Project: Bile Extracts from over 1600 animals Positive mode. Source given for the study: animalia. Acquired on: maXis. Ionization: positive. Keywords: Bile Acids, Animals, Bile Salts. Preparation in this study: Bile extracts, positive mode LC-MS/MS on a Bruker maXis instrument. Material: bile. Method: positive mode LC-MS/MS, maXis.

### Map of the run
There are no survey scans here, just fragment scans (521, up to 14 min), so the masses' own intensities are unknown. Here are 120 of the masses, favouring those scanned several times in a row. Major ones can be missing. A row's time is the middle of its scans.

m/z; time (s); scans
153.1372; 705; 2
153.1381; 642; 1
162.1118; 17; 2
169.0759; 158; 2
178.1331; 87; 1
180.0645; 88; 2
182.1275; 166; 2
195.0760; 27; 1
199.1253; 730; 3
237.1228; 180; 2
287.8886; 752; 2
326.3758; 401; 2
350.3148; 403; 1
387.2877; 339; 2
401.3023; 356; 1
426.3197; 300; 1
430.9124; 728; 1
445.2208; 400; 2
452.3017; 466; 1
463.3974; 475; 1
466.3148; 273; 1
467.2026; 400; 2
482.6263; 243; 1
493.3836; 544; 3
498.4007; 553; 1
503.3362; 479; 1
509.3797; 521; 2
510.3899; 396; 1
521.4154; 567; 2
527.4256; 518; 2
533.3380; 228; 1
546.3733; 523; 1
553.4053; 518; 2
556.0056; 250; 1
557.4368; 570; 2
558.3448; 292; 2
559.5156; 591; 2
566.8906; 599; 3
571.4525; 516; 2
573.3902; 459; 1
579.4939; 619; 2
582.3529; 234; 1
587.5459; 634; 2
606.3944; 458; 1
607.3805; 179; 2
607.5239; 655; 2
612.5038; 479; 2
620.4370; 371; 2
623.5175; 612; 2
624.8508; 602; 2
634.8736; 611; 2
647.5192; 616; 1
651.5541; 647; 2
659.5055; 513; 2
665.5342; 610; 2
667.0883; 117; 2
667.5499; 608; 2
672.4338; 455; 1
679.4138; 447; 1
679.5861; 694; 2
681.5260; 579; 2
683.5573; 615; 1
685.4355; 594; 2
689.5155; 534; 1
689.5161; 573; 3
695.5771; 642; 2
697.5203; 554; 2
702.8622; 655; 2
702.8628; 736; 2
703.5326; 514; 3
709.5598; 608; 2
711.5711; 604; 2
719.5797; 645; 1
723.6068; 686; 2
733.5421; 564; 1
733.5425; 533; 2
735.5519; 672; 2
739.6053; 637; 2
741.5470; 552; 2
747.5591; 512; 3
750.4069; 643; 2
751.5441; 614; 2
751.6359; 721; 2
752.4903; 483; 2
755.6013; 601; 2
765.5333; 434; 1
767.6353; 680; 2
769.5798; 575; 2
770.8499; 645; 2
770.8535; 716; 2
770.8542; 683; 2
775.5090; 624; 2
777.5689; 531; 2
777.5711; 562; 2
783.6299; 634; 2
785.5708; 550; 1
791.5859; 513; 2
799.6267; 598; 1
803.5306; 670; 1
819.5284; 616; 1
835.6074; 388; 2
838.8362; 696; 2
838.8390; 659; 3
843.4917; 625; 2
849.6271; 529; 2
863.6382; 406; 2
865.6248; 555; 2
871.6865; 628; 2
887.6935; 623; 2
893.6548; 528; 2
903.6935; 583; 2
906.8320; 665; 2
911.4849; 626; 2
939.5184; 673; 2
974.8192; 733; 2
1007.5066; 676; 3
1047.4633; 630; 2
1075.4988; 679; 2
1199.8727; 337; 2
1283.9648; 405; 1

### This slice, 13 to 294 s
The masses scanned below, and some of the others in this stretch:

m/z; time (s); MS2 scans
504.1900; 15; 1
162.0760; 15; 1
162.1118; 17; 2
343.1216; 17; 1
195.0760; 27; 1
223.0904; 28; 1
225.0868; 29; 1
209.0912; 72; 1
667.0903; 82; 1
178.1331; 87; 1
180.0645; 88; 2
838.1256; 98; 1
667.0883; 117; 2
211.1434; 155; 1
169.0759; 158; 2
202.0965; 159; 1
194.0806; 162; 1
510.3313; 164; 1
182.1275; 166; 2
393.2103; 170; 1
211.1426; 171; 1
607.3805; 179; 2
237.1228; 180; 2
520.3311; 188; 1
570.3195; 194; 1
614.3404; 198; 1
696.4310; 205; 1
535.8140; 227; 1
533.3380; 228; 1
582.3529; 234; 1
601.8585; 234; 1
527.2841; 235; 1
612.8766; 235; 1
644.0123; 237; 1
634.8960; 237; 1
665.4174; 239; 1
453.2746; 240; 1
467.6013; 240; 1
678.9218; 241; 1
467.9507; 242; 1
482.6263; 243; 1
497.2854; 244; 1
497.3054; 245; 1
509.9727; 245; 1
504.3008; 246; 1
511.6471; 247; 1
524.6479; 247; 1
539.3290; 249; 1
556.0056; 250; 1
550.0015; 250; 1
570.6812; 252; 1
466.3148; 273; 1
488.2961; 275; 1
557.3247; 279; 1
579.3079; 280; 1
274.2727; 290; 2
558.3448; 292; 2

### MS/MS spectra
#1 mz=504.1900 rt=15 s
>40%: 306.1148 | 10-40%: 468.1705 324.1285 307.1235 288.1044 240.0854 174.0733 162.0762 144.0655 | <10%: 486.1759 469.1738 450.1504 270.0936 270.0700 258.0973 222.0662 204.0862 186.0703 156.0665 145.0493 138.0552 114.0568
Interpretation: C18H34NO15+; most likely C18H33NO15 as [M+H]+. No structure assigned. Estimated probability 0.92.
Annotated peaks: m/z 138.0552 C7H8NO2+ | m/z 144.0655 C6H10NO3+ | m/z 145.0493 C6H9O4+ | m/z 162.0762 C6H12NO4+ | m/z 204.0862 C8H14NO5+ | m/z 240.0854 C11H14NO5+ | m/z 258.0973 C11H16NO6+ | m/z 306.1148 C12H20NO8+ | m/z 324.1285 C12H22NO9+ | m/z 468.1705 C18H30NO13+ (loss of 2 H2O) | m/z 486.1759 C18H32NO14+ (loss of H2O)

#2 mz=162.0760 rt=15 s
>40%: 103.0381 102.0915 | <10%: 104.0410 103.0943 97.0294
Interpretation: Ion formula probably C6H12NO4+. Estimated probability 0.68.
Annotated peaks: m/z 97.0294 C5H5O2+ | m/z 103.0381 C4H7O3+ (loss of C2H5NO)

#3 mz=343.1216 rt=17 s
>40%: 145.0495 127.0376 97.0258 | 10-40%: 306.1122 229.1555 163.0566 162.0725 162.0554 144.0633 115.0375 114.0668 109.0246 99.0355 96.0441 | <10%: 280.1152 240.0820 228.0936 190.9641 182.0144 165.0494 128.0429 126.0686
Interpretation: C12H23O11+; most likely C12H22O11 as [M+H]+. No structure assigned.

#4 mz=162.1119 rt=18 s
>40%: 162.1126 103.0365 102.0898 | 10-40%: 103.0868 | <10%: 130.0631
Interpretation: Composition C7H16NO3+; not identified further.

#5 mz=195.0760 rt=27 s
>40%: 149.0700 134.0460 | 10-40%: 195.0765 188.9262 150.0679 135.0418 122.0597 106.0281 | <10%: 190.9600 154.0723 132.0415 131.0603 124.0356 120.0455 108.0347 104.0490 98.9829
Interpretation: C9H11N2O3+; most likely C9H10N2O3 as [M+H]+. No structure assigned. Estimated probability 0.93.
Annotated peaks: m/z 104.0490 C7H6N+ (loss of C2H5NO3) | m/z 106.0281 C6H4NO+ (loss of C3H7NO2) | m/z 120.0455 C7H6NO+ (loss of C2H5NO2) | m/z 122.0597 C7H8NO+ (loss of C2H3NO2) | m/z 131.0603 C8H7N2+ (loss of CH2O2 + H2O) | m/z 149.0700 C8H9N2O+ (loss of CH2O2) | m/z 195.0765 C9H11N2O3+ precursor
Chance of each structure for C9H10N2O3 [M+H]+: 2-(pyridine-3-carbonylamino)propanoic acid, CC(NC(=O)c1cccnc1)C(=O)O, p=0.15 | something else, p=0.85

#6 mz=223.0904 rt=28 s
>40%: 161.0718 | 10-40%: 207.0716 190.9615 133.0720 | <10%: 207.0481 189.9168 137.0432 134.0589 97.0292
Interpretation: Formula candidates: C11H15N2OS+, score 0.12.

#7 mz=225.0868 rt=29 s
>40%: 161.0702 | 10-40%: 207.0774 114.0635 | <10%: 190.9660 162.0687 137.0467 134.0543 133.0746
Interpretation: C10H13N2O4+; most likely C10H12N2O4 as [M+H]+. No structure assigned. Estimated probability 0.89.
Annotated peaks: m/z 133.0746 C8H9N2+ (loss of C2H4O4) | m/z 161.0702 C9H9N2O+ (loss of CH2O2 + H2O) | m/z 207.0774 C10H11N2O3+ (loss of H2O)

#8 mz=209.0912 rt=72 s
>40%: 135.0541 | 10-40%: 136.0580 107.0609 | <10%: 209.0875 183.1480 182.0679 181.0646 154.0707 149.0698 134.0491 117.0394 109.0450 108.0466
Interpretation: C10H13N2O3+; most likely C10H12N2O3 as [M+H]+. No structure assigned. Estimated probability 0.83.
Annotated peaks: m/z 107.0609 C6H7N2+ | m/z 135.0541 C7H7N2O+ (loss of C3H6O2) | m/z 149.0698 C8H9N2O+ (loss of C2H4O2)

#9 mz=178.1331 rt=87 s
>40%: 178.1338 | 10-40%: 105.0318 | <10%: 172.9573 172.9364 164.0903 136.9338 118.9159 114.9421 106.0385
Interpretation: Formula candidates: C10H16N3+, score 0.17.

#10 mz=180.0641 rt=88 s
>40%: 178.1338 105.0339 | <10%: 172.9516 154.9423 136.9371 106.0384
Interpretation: Ion formula probably C9H10NO3+. Estimated probability 0.62.
Annotated peaks: m/z 105.0339 C7H5O+ (loss of C2H5NO2)

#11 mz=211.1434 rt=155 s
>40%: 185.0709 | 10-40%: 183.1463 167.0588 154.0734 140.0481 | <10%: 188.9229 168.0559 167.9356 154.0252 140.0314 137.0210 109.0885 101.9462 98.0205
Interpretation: Ion formula probably C11H19N2O2+. A better scan would help confirm this. Some main peaks are unassigned, so the spectrum may be mixed.

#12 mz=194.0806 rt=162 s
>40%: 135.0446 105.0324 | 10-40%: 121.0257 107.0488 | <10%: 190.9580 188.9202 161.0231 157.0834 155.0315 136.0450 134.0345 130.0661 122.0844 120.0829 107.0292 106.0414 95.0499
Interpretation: Composition C10H12NO3+; not identified further. Estimated probability 0.93.
Annotated peaks: m/z 95.0499 C6H7O+ (loss of C4H5NO2) | m/z 105.0324 C7H5O+ (loss of C3H7NO2) | m/z 107.0488 C7H7O+ (loss of C3H5NO2) | m/z 130.0661 C9H8N+ (loss of CH2O2 + H2O) | m/z 135.0446 C8H7O2+ (loss of C2H5NO)

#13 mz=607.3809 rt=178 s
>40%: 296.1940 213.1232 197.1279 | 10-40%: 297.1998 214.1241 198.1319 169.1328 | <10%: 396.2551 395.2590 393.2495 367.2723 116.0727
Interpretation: Tentatively CC(C)C(NC(=O)C1CCCN1)C(=O)NC(C(=O)NC(C(=O)N1CCCC1C(=O)N1CCCC1C(=O)O)C(C)C)C(C)C or a related isomer (C30H50N6O7, [M+H]+). Estimated probability 0.63. Likely class: Polypeptides.
Annotated peaks: m/z 169.1328 C9H17N2O+ | m/z 197.1279 C10H17N2O2+ | m/z 213.1232 C10H17N2O3+ | m/z 393.2495 C20H33N4O4+

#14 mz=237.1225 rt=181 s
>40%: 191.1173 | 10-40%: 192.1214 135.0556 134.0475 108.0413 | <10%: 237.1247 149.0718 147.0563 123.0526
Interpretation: C12H17N2O3+; most likely C12H16N2O3 as [M+H]+. No structure assigned. Estimated probability 0.95. Likely class: Carboxylic acids and derivatives.
Annotated peaks: m/z 135.0556 C7H7N2O+ | m/z 149.0718 C8H9N2O+ (loss of C4H8O2) | m/z 191.1173 C11H15N2O+ (loss of CH2O2) | m/z 237.1247 C12H17N2O3+ precursor
Chance of each structure for C12H16N2O3 [M+H]+: 4-methyl-2-(pyridine-3-carbonylamino)pentanoic acid, CC(C)CC(NC(=O)c1cccnc1)C(=O)O, p=0.25 | 3-methyl-2-(pyridine-3-carbonylamino)pentanoic acid, CCC(C)C(NC(=O)c1cccnc1)C(=O)O (in silico), p=0.05 | something else, p=0.70

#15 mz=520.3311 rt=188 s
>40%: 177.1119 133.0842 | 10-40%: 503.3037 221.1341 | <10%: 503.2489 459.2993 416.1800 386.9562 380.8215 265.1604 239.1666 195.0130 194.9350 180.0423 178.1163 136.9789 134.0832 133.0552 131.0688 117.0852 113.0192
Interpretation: Composition C22H50NO12+; not identified further. Another ion of the same compound would help confirm this. Estimated probability 0.97.
Annotated peaks: m/z 131.0688 C6H11O3+ | m/z 133.0842 C6H13O3+ | m/z 177.1119 C8H17O4+ | m/z 195.0130 C5H7O8+ | m/z 503.3037 C22H47O12+ (loss of NH3)

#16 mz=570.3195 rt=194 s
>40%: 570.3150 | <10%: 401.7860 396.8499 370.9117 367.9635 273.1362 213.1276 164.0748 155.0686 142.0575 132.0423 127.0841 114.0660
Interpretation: Ion formula probably C28H48N3O7S+. Another ion of the same compound would help confirm this. Estimated probability 0.64.
Annotated peaks: m/z 114.0660 C4H8N3O+ | m/z 132.0423 C8H6NO+ | m/z 164.0748 C6H14NO2S+ | m/z 213.1276 C15H17O+ | m/z 273.1362 C19H17N2+ | m/z 570.3150 C28H48N3O7S+ precursor

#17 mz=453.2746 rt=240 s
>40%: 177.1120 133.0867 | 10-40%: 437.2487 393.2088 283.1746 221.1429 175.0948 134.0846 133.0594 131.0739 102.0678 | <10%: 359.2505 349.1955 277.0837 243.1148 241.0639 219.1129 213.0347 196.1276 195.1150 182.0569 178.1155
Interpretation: Ion formula probably C27H42KO3+. Another ion of the same compound would help confirm this. Some main peaks are unassigned, so the spectrum may be mixed.

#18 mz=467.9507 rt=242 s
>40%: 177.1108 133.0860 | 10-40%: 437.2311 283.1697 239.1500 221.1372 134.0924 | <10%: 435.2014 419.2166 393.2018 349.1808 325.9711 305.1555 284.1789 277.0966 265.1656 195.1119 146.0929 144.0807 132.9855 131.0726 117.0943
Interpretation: Fragments with one fitting formula: 144.0807 C10H10N+. Formula candidates: C13H18BrCl2KN3O4+, score 0.30.

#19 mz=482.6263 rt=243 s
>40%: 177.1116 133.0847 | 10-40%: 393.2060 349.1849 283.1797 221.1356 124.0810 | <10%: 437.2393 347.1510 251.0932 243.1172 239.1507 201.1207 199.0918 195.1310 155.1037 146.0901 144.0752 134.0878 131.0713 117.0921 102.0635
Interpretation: Fragments with one fitting formula: 144.0752 C5H10N3O2+, 117.0921 C6H13O2+.

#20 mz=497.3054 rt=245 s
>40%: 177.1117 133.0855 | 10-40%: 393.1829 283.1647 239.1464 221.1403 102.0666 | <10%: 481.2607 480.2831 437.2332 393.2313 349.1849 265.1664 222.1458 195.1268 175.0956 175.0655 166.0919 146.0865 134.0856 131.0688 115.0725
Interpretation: Ion formula probably C26H45N2O5S+. Another ion of the same compound would help confirm this. Estimated probability 0.53.
Annotated peaks: m/z 131.0688 C6H11O3+ | m/z 175.0956 C8H15O4+ | m/z 239.1464 C14H23OS+ | m/z 283.1647 C14H23N2O4+ | m/z 437.2332 C24H37O5S+ (loss of C2H8N2)

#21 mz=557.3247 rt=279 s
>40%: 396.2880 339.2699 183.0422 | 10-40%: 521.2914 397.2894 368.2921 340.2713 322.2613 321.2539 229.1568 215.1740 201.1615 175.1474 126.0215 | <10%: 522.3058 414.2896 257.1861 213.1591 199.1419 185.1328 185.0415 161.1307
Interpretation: C28H49N2O7S+; most likely C28H48N2O7S as [M+H]+. No structure assigned. Estimated probability 0.97. Likely class: Steroids and steroid derivatives.
Annotated peaks: m/z 126.0215 C2H8NO3S+ | m/z 161.1307 C12H17+ | m/z 175.1474 C13H19+ | m/z 185.1328 C14H17+ | m/z 199.1419 C10H19N2O2+ | m/z 201.1615 C15H21+ | m/z 213.1591 C11H21N2O2+ | m/z 215.1740 C11H23N2O2+ | m/z 229.1568 C16H21O+ | m/z 257.1861 C13H25N2O3+ | m/z 368.2921 C25H38NO+
Chance of each structure for C28H48N2O7S [M+H]+: CC(CCC(=O)NCC(=O)NCCS(=O)(=O)O)C1CCC2C3C(O)CC4CC(O)CCC4(C)C3CCC12C (in silico), p=0.22 | something else, p=0.78

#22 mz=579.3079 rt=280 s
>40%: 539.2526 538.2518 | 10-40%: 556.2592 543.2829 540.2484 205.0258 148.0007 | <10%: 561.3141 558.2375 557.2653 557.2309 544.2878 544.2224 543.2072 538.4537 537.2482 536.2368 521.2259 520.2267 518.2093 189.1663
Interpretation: Comes out with scan 21, and together they fit one molecule, C28H48N2O7S, as [M+H]+ there and [M+Na]+ here. That would make the ion C28H48N2NaO7S+.

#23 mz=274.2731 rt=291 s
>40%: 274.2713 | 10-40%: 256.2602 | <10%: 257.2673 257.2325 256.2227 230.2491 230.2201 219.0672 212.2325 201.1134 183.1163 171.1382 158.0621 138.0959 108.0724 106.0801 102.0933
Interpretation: C16H36NO2+; most likely C16H35NO2 as [M+H]+. No structure assigned.

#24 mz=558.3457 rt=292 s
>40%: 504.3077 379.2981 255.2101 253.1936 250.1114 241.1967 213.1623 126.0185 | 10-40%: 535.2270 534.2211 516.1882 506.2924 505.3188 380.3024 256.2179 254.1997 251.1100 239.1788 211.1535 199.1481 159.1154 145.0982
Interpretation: Tentatively CC(CCCC(C)C1CCC2C3C(O)CC4CC(O)CCC4(C)C3CC(O)C12C)C(=O)NCCS(=O)(=O)O or a related isomer (C29H51NO7S, [M+H]+). Estimated probability 0.51. Likely class: Steroids and steroid derivatives.
Annotated peaks: m/z 126.0185 C5H4NO3+ | m/z 159.1154 C12H15+ | m/z 199.1481 C15H19+ | m/z 213.1623 C16H21+ | m/z 239.1788 C18H23+ | m/z 241.1967 C15H29S+ | m/z 250.1114 C10H20NO4S+ | m/z 253.1936 C19H25+ | m/z 255.2101 C19H27+ | m/z 505.3188 C26H49O7S+ (loss of C3H3N) | m/z 506.2924 C28H44NO5S+
Chance of each structure for C29H51NO7S [M+H]+: CC(CCCC(C)C1CCC2C3C(O)CC4CC(O)CCC4(C)C3CC(O)C12C)C(=O)NCCS(=O)(=O)O, p=0.27 | CC(CCCC(C)C1C(O)CC2C3C(O)CC4CC(O)CCC4(C)C3CCC21C)C(=O)NCCS(=O)(=O)O (in silico), p=0.06 | CC(CCCC(C)C1CCC2C3C(O)CC4CC(O)CC(O)C4(C)C3CCC12C)C(=O)NCCS(=O)(=O)O, p=0.05 | something else, p=0.62

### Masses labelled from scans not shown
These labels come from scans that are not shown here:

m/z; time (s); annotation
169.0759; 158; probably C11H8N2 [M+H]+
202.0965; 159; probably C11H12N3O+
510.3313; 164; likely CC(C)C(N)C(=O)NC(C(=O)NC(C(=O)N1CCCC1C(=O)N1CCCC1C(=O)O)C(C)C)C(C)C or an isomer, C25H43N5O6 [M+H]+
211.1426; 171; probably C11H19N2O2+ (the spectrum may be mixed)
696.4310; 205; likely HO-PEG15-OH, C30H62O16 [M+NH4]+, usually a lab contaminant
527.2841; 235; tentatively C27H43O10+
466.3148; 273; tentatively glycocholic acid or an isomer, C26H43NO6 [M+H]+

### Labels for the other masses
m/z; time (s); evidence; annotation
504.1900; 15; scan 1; probably C18H33NO15 [M+H]+
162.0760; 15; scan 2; tentatively C6H12NO4+
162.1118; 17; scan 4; probably C7H16NO3+
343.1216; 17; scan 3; probably C12H22O11 [M+H]+
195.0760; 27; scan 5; probably C9H10N2O3 [M+H]+
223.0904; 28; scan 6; unassigned
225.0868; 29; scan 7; probably C10H12N2O4 [M+H]+
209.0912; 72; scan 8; probably C10H12N2O3 [M+H]+
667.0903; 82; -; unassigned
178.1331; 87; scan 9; unassigned
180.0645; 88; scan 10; tentatively C9H10NO3+
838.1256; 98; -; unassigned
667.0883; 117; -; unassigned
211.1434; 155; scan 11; tentatively C11H19N2O2+ (the spectrum may be mixed)
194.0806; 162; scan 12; C10H12NO3+
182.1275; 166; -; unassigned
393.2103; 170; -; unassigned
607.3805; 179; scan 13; tentatively CC(C)C(NC(=O)C1CCCN1)C(=O)NC(C(=O)NC(C(=O)N1CCCC1C(=O)N1CCCC1C(=O)O)C(C)C)C(C)C or an isomer, C30H50N6O7 [M+H]+
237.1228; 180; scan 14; probably C12H16N2O3 [M+H]+
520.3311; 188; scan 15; probably C22H50NO12+
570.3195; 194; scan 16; tentatively C28H48N3O7S+
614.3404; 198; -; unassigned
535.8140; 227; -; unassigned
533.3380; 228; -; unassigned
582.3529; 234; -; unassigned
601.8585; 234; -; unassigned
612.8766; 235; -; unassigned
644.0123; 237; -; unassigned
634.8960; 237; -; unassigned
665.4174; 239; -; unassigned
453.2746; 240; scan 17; tentatively C27H42KO3+ (the spectrum may be mixed)
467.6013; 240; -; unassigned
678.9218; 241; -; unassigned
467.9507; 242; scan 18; unassigned
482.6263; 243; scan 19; unassigned
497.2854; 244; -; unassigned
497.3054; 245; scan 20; tentatively C26H45N2O5S+
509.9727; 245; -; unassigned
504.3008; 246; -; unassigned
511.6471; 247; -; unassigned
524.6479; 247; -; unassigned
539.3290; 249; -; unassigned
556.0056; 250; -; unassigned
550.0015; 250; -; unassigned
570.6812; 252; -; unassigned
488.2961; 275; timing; probably [M+Na]+ of the molecule that gives 466.3148 (tentatively glycocholic acid or an isomer)
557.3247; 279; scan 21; probably C28H48N2O7S [M+H]+
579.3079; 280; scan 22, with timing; probably [M+Na]+ of the molecule that gives 557.3247 (C28H48N2O7S)
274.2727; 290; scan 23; probably C16H35NO2 [M+H]+
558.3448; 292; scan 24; tentatively CC(CCCC(C)C1CCC2C3C(O)CC4CC(O)CCC4(C)C3CC(O)C12C)C(=O)NCCS(=O)(=O)O or an isomer, C29H51NO7S [M+H]+

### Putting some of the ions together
- At 273 s, 2 masses probably come from one molecule, tentatively glycocholic acid or an isomer (C26H43NO6): 466.3148 [M+H]+ and 488.2961 [M+Na]+.
- At 279 s, 2 masses probably come from one molecule, C28H48N2O7S: 557.3247 [M+H]+ and 579.3079 [M+Na]+.